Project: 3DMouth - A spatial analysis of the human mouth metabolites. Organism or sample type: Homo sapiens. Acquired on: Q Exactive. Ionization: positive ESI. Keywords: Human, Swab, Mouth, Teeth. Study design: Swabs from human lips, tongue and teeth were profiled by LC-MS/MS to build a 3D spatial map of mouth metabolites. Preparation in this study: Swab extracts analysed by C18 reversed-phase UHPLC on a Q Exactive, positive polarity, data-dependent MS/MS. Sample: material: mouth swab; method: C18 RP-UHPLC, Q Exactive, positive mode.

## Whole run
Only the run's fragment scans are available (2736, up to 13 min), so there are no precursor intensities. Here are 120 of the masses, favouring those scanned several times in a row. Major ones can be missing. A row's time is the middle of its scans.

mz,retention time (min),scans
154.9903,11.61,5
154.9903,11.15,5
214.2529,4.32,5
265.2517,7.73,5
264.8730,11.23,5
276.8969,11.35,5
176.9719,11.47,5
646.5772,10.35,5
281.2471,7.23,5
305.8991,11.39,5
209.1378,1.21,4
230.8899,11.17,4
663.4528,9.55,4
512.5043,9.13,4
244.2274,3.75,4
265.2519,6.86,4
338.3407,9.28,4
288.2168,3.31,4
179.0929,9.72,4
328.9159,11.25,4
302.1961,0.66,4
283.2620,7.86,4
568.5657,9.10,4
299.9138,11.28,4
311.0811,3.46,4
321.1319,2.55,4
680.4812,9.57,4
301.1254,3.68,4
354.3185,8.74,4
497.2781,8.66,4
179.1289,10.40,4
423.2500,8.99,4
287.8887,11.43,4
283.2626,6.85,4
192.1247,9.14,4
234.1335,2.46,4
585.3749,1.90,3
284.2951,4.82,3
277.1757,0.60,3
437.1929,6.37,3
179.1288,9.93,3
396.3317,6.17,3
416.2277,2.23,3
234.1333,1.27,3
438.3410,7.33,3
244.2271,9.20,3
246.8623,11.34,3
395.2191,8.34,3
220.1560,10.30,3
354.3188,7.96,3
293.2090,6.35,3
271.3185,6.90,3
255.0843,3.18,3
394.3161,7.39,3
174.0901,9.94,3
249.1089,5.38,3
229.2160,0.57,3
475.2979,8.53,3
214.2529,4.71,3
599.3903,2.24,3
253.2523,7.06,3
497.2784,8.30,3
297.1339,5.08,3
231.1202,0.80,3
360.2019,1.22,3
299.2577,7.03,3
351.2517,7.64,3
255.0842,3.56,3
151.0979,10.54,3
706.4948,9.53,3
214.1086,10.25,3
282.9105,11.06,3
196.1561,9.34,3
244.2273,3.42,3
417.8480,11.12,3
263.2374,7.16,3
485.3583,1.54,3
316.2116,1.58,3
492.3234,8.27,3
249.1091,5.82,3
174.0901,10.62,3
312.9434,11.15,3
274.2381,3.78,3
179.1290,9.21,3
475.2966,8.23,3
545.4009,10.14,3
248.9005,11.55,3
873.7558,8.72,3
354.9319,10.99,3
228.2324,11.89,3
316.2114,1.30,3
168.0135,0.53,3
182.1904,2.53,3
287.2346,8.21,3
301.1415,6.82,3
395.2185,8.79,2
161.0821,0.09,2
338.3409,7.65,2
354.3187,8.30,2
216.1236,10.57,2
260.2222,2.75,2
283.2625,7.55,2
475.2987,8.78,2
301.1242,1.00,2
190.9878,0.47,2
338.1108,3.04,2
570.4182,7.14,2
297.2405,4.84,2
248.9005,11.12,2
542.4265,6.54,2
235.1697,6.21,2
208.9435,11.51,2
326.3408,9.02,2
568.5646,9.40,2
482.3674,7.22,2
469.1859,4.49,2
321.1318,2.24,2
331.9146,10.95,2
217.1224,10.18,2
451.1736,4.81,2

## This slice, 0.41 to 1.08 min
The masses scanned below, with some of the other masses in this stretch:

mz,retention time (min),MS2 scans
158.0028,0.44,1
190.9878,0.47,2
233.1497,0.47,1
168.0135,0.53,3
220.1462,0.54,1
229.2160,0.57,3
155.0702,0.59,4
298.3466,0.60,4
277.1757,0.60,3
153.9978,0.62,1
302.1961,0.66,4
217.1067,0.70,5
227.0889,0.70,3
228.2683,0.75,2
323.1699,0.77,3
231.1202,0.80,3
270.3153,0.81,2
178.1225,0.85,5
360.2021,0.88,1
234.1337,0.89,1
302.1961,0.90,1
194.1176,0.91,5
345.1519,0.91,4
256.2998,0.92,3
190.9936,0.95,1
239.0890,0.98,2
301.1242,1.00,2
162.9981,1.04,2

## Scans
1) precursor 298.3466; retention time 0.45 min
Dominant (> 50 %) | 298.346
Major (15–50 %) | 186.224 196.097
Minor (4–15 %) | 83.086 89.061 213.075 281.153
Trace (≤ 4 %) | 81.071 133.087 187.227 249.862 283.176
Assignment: Ion formula probably C20H44N+.

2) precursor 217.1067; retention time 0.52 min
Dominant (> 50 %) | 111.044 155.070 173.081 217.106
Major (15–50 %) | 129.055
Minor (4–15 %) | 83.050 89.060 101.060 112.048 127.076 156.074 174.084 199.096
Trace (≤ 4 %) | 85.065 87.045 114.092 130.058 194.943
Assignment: Composition C10H17O5+; not identified further. Estimated probability 0.99.
Annotated peaks: 217.106 C10H17O5+ precursor; 199.096 C10H15O4+ (H2O lost); 173.081 C8H13O4+ (C2H4O lost); 155.070 C8H11O3+ (C2H6O2 lost); 129.055 C6H9O3+ (C4H8O2 lost); 127.076 C7H11O2+ (C3H6O3 lost); 111.044 C6H7O2+ (C4H10O3 lost); 101.060 C5H9O2+ (C5H8O3 lost); 89.060 C4H9O2+ (C6H8O3 lost); 83.050 C5H7O+ (C5H10O4 lost)

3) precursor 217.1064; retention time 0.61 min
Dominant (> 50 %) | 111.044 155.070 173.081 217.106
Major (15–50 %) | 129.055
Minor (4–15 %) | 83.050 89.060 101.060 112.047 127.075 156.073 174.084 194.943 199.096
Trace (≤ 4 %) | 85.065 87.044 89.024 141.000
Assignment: Composition C10H17O5+; not identified further. Estimated probability 0.99.
Annotated peaks: 217.106 C10H17O5+ precursor; 199.096 C10H15O4+ (H2O lost); 173.081 C8H13O4+ (C2H4O lost); 155.070 C8H11O3+ (C2H6O2 lost); 129.055 C6H9O3+ (C4H8O2 lost); 127.075 C7H11O2+ (C3H6O3 lost); 111.044 C6H7O2+ (C4H10O3 lost); 101.060 C5H9O2+ (C5H8O3 lost); 89.060 C4H9O2+ (C6H8O3 lost); 83.050 C5H7O+ (C5H10O4 lost)

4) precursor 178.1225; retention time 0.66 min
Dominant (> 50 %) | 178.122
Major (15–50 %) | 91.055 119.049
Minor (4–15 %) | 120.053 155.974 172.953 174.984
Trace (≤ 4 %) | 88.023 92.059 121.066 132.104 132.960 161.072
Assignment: Composition C11H16NO+; not identified further. Estimated probability 1.00.
Annotated peaks: 178.122 C11H16NO+ precursor; 121.066 C8H9O+ (C3H7N lost); 119.049 C8H7O+ (C3H9N lost); 91.055 C7H7+ (C4H9NO lost)

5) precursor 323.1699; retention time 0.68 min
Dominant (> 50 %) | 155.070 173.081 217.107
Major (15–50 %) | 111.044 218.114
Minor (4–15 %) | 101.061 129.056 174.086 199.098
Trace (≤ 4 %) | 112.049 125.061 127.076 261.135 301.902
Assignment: Composition C14H27O8+; not identified further. Estimated probability 0.98. Class: Fatty Acyls.
Annotated peaks: 217.107 C10H17O5+ (C4H10O3 lost); 173.081 C8H13O4+ (C6H14O4 lost); 155.070 C8H11O3+; 129.056 C6H9O3+ (C8H18O5 lost); 111.044 C6H7O2+; 101.061 C5H9O2+

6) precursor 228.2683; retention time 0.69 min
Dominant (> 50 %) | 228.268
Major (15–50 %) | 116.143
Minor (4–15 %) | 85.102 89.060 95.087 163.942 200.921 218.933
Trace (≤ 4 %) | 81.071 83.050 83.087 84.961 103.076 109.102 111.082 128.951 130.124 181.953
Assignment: Ion formula probably C15H34N+.

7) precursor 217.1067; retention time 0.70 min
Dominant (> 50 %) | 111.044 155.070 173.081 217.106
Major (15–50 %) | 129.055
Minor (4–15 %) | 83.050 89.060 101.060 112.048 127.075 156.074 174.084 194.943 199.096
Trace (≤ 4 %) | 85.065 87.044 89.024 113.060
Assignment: Composition C10H17O5+; not identified further. Estimated probability 0.99.
Annotated peaks: 217.106 C10H17O5+ precursor; 199.096 C10H15O4+ (H2O lost); 173.081 C8H13O4+ (C2H4O lost); 155.070 C8H11O3+ (C2H6O2 lost); 129.055 C6H9O3+ (C4H8O2 lost); 127.075 C7H11O2+ (C3H6O3 lost); 111.044 C6H7O2+ (C4H10O3 lost); 101.060 C5H9O2+ (C5H8O3 lost); 89.060 C4H9O2+ (C6H8O3 lost); 83.050 C5H7O+ (C5H10O4 lost)

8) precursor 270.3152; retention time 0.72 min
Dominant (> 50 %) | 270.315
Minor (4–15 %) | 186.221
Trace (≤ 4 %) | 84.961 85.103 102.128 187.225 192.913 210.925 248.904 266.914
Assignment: Ion formula probably C18H40N+. Estimated probability 0.82. Class: Organonitrogen compounds. A better scan would help confirm this.
Annotated peaks: 270.315 C18H40N+ precursor; 186.221 C12H28N+ (C6H12 lost); 102.128 C6H16N+ (C12H24 lost); 85.103 C6H13+ (C12H27N lost)

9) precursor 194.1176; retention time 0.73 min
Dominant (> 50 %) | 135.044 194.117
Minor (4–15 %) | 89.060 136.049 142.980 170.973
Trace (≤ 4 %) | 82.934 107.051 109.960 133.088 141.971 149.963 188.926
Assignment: Composition C11H16NO2+; not identified further. Estimated probability 0.99.
Annotated peaks: 194.117 C11H16NO2+ precursor; 135.044 C8H7O2+ (C3H9N lost); 107.051 C7H7O+ (C4H9NO lost)

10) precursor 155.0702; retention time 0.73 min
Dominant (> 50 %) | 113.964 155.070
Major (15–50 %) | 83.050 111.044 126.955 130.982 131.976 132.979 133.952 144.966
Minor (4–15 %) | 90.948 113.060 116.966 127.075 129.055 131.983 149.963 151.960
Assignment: Composition C8H11O3+; not identified further. May be an in-source fragment. Some main peaks are unassigned, so the spectrum may be mixed.

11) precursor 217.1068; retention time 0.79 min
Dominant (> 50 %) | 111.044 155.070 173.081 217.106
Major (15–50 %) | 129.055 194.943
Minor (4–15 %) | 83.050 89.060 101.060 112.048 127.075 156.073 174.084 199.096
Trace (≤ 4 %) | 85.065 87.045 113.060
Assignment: Composition C10H17O5+; not identified further. Estimated probability 0.99.
Annotated peaks: 217.106 C10H17O5+ precursor; 199.096 C10H15O4+ (H2O lost); 173.081 C8H13O4+ (C2H4O lost); 155.070 C8H11O3+ (C2H6O2 lost); 129.055 C6H9O3+ (C4H8O2 lost); 127.075 C7H11O2+ (C3H6O3 lost); 111.044 C6H7O2+ (C4H10O3 lost); 101.060 C5H9O2+ (C5H8O3 lost); 89.060 C4H9O2+ (C6H8O3 lost); 83.050 C5H7O+ (C5H10O4 lost)

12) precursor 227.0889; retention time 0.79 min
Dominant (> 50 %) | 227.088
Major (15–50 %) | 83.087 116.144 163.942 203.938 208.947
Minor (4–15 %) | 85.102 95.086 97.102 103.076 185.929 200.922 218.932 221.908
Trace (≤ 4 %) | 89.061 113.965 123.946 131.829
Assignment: Reads as inorganic or metal-containing ion. A better scan would help confirm this. Estimated probability 0.78.

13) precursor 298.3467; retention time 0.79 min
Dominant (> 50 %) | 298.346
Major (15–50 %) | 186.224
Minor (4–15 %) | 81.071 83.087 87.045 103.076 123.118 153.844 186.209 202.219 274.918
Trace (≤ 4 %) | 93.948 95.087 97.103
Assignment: Ion formula probably C20H44N+.

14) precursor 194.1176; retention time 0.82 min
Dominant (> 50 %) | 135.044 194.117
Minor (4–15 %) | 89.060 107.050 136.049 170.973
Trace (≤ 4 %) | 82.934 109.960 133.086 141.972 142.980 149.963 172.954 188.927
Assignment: Composition C11H16NO2+; not identified further. Estimated probability 0.99.
Annotated peaks: 194.117 C11H16NO2+ precursor; 135.044 C8H7O2+ (C3H9N lost); 107.050 C7H7O+ (C4H9NO lost)

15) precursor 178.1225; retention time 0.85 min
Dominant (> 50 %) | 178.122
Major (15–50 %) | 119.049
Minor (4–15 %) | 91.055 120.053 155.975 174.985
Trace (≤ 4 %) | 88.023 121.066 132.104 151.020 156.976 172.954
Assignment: Composition C11H16NO+; not identified further. Estimated probability 1.00.
Annotated peaks: 178.122 C11H16NO+ precursor; 121.066 C8H9O+ (C3H7N lost); 119.049 C8H7O+ (C3H9N lost); 91.055 C7H7+ (C4H9NO lost)

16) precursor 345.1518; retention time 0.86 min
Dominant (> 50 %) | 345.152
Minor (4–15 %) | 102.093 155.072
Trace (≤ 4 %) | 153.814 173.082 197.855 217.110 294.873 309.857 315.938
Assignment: Ion formula probably C14H26NaO8+. This ion alone may not settle the call.

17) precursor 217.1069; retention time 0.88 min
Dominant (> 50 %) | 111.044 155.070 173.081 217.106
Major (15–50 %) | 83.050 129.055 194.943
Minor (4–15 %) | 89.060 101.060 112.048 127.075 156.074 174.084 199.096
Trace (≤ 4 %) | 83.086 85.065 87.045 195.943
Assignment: Composition C10H17O5+; not identified further. Estimated probability 0.99.
Annotated peaks: 217.106 C10H17O5+ precursor; 199.096 C10H15O4+ (H2O lost); 173.081 C8H13O4+ (C2H4O lost); 155.070 C8H11O3+ (C2H6O2 lost); 129.055 C6H9O3+ (C4H8O2 lost); 127.075 C7H11O2+ (C3H6O3 lost); 111.044 C6H7O2+ (C4H10O3 lost); 101.060 C5H9O2+ (C5H8O3 lost); 89.060 C4H9O2+ (C6H8O3 lost); 83.050 C5H7O+ (C5H10O4 lost)

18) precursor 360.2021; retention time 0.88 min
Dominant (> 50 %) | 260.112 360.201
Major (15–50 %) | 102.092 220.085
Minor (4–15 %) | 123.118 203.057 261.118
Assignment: Ion formula probably C17H30NO7+. A better scan would help confirm this. Estimated probability 0.82.
Annotated peaks: 360.201 C17H30NO7+ precursor; 260.112 C11H18NO6+ (C6H12O lost); 220.085 C8H14NO6+ (C9H16O lost); 203.057 C8H11O6+ (C9H19NO lost); 123.118 C9H15+; 102.092 C5H12NO+

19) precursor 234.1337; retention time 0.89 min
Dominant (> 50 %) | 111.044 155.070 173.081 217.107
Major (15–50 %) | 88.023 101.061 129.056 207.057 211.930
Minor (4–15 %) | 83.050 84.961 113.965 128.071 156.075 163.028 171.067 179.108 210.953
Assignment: Composition C10H20NO5+; not identified further. Estimated probability 1.00.
Annotated peaks: 217.107 C10H17O5+ (NH3 lost); 173.081 C8H13O4+ (C2H7NO lost); 171.067 C8H11O4+; 155.070 C8H11O3+; 129.056 C6H9O3+ (C4H11NO2 lost); 111.044 C6H7O2+; 101.061 C5H9O2+ (C5H11NO3 lost); 83.050 C5H7O+ (C5H13NO4 lost)

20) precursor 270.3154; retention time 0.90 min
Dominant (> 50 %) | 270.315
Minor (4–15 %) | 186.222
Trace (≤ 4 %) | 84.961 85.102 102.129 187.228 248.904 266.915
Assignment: Composition C18H40N+; not identified further. Estimated probability 1.00. Class: Organonitrogen compounds.
Annotated peaks: 270.315 C18H40N+ precursor; 186.222 C12H28N+ (C6H12 lost); 102.129 C6H16N+ (C12H24 lost); 85.102 C6H13+ (C12H27N lost)

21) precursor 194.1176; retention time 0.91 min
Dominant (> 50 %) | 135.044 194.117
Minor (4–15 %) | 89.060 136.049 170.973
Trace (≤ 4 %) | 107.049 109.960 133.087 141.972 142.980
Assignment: Composition C11H16NO2+; not identified further. Estimated probability 0.99.
Annotated peaks: 194.117 C11H16NO2+ precursor; 135.044 C8H7O2+ (C3H9N lost); 107.049 C7H7O+ (C4H9NO lost)

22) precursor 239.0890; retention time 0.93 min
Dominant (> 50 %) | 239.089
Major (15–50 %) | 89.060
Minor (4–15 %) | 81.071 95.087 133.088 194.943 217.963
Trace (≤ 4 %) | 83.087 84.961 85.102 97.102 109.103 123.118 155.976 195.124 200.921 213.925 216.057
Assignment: Tentatively Lactone G (AA-DEG), O=C1CCCCC(=O)OCCOCCO1 (C10H16O5, [M+Na]+). This ion alone may not settle the call. Estimated probability 0.58.
Annotated peaks: 239.089 C10H16NaO5+ precursor; 133.088 C6H13O3+ (C4H3NaO2 lost); 109.103 C8H13+ (C2H3NaO5 lost); 97.102 C7H13+ (C3H3NaO5 lost); 95.087 C7H11+ (C3H5NaO5 lost); 89.060 C4H9O2+ (C6H7NaO3 lost); 85.102 C6H13+ (C4H3NaO5 lost); 83.087 C6H11+ (C4H5NaO5 lost); 81.071 C6H9+ (C4H7NaO5 lost)

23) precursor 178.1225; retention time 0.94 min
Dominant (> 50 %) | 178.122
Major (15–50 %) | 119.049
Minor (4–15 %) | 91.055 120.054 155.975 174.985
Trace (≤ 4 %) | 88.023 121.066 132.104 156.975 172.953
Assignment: Composition C11H16NO+; not identified further. Estimated probability 1.00.
Annotated peaks: 178.122 C11H16NO+ precursor; 121.066 C8H9O+ (C3H7N lost); 119.049 C8H7O+ (C3H9N lost); 91.055 C7H7+ (C4H9NO lost)

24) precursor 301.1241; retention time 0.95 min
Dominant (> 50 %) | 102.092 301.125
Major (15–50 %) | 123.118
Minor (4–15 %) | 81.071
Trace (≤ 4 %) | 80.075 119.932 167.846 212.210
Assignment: Likely formula C13H18N4O3 ([M+Na]+, ion C13H18N4NaO3+). This ion alone may not settle the call. Estimated probability 0.72.
Annotated peaks: 301.125 C13H18N4NaO3+ precursor; 123.118 C9H15+ (C4H3N4NaO3 lost); 102.092 C5H12NO+ (C8H6N3NaO2 lost); 81.071 C6H9+

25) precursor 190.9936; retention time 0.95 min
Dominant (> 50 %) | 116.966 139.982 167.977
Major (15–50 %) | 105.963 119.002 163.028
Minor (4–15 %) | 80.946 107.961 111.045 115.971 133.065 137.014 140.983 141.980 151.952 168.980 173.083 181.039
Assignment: Reads as inorganic or metal-containing ion. Estimated probability 0.80.

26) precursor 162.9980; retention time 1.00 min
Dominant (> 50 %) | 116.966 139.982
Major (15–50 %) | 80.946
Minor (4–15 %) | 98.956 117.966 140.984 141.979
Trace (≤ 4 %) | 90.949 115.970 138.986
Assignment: Reads as inorganic or metal-containing ion. Estimated probability 0.80.

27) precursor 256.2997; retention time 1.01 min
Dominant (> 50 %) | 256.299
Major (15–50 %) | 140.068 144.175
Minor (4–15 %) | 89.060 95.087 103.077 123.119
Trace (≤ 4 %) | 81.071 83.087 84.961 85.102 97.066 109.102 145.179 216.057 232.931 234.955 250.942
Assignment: Ion formula probably C17H38N+.

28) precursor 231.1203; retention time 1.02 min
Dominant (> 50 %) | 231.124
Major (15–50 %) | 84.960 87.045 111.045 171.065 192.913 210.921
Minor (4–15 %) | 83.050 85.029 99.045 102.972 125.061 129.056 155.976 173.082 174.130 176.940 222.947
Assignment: Ion formula probably C9H20NaO5+. A better scan would help confirm this.

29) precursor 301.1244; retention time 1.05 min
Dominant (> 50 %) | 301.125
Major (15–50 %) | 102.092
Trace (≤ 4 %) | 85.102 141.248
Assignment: Likely formula C13H18N4O3 ([M+Na]+, ion C13H18N4NaO3+). This ion alone may not settle the call. Estimated probability 0.78.
Annotated peaks: 301.125 C13H18N4NaO3+ precursor; 102.092 C5H12NO+ (C8H6N3NaO2 lost); 85.102 C6H13+

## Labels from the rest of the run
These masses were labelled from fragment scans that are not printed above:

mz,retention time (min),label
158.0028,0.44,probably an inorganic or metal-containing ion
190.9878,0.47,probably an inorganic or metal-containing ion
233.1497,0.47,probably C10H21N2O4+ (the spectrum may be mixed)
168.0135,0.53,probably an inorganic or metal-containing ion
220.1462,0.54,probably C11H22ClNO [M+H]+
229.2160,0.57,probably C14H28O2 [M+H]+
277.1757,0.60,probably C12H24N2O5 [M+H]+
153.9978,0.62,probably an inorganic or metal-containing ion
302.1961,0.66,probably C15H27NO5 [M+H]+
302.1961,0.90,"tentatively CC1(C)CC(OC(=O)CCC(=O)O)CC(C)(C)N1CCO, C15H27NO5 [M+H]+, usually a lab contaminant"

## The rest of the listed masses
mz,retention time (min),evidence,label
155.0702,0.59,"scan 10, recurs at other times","probably C8H11O3+ (the spectrum may be mixed) (perhaps background, or a peak's tail)"
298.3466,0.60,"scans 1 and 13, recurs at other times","tentatively C20H44N+ (perhaps background, or a peak's tail)"
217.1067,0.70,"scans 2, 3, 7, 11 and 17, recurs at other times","C10H17O5+ (perhaps background, or a peak's tail)"
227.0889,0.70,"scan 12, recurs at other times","probably an inorganic or metal-containing ion (perhaps background, or a peak's tail)"
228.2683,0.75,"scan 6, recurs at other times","tentatively C15H34N+ (perhaps background, or a peak's tail)"
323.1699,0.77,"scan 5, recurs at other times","C14H27O8+ (perhaps background, or a peak's tail)"
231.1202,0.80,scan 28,tentatively C9H20NaO5+
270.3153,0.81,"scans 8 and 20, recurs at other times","tentatively C18H40N+ (perhaps background, or a peak's tail)"
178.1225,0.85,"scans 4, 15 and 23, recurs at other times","C11H16NO+ (perhaps background, or a peak's tail)"
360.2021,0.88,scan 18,tentatively C17H30NO7+
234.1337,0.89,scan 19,C10H20NO5+
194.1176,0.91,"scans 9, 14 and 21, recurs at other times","C11H16NO2+ (perhaps background, or a peak's tail)"
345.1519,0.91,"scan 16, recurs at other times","tentatively C14H26NaO8+ (perhaps background, or a peak's tail)"
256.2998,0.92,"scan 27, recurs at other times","tentatively C17H38N+ (perhaps background, or a peak's tail)"
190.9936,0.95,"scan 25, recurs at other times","probably an inorganic or metal-containing ion (perhaps background, or a peak's tail)"
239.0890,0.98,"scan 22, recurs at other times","tentatively Lactone G (AA-DEG), C10H16O5 [M+Na]+, usually a lab contaminant (perhaps background, or a peak's tail)"
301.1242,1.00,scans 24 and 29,probably C13H18N4O3 [M+Na]+
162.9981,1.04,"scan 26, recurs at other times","probably an inorganic or metal-containing ion (perhaps background, or a peak's tail)"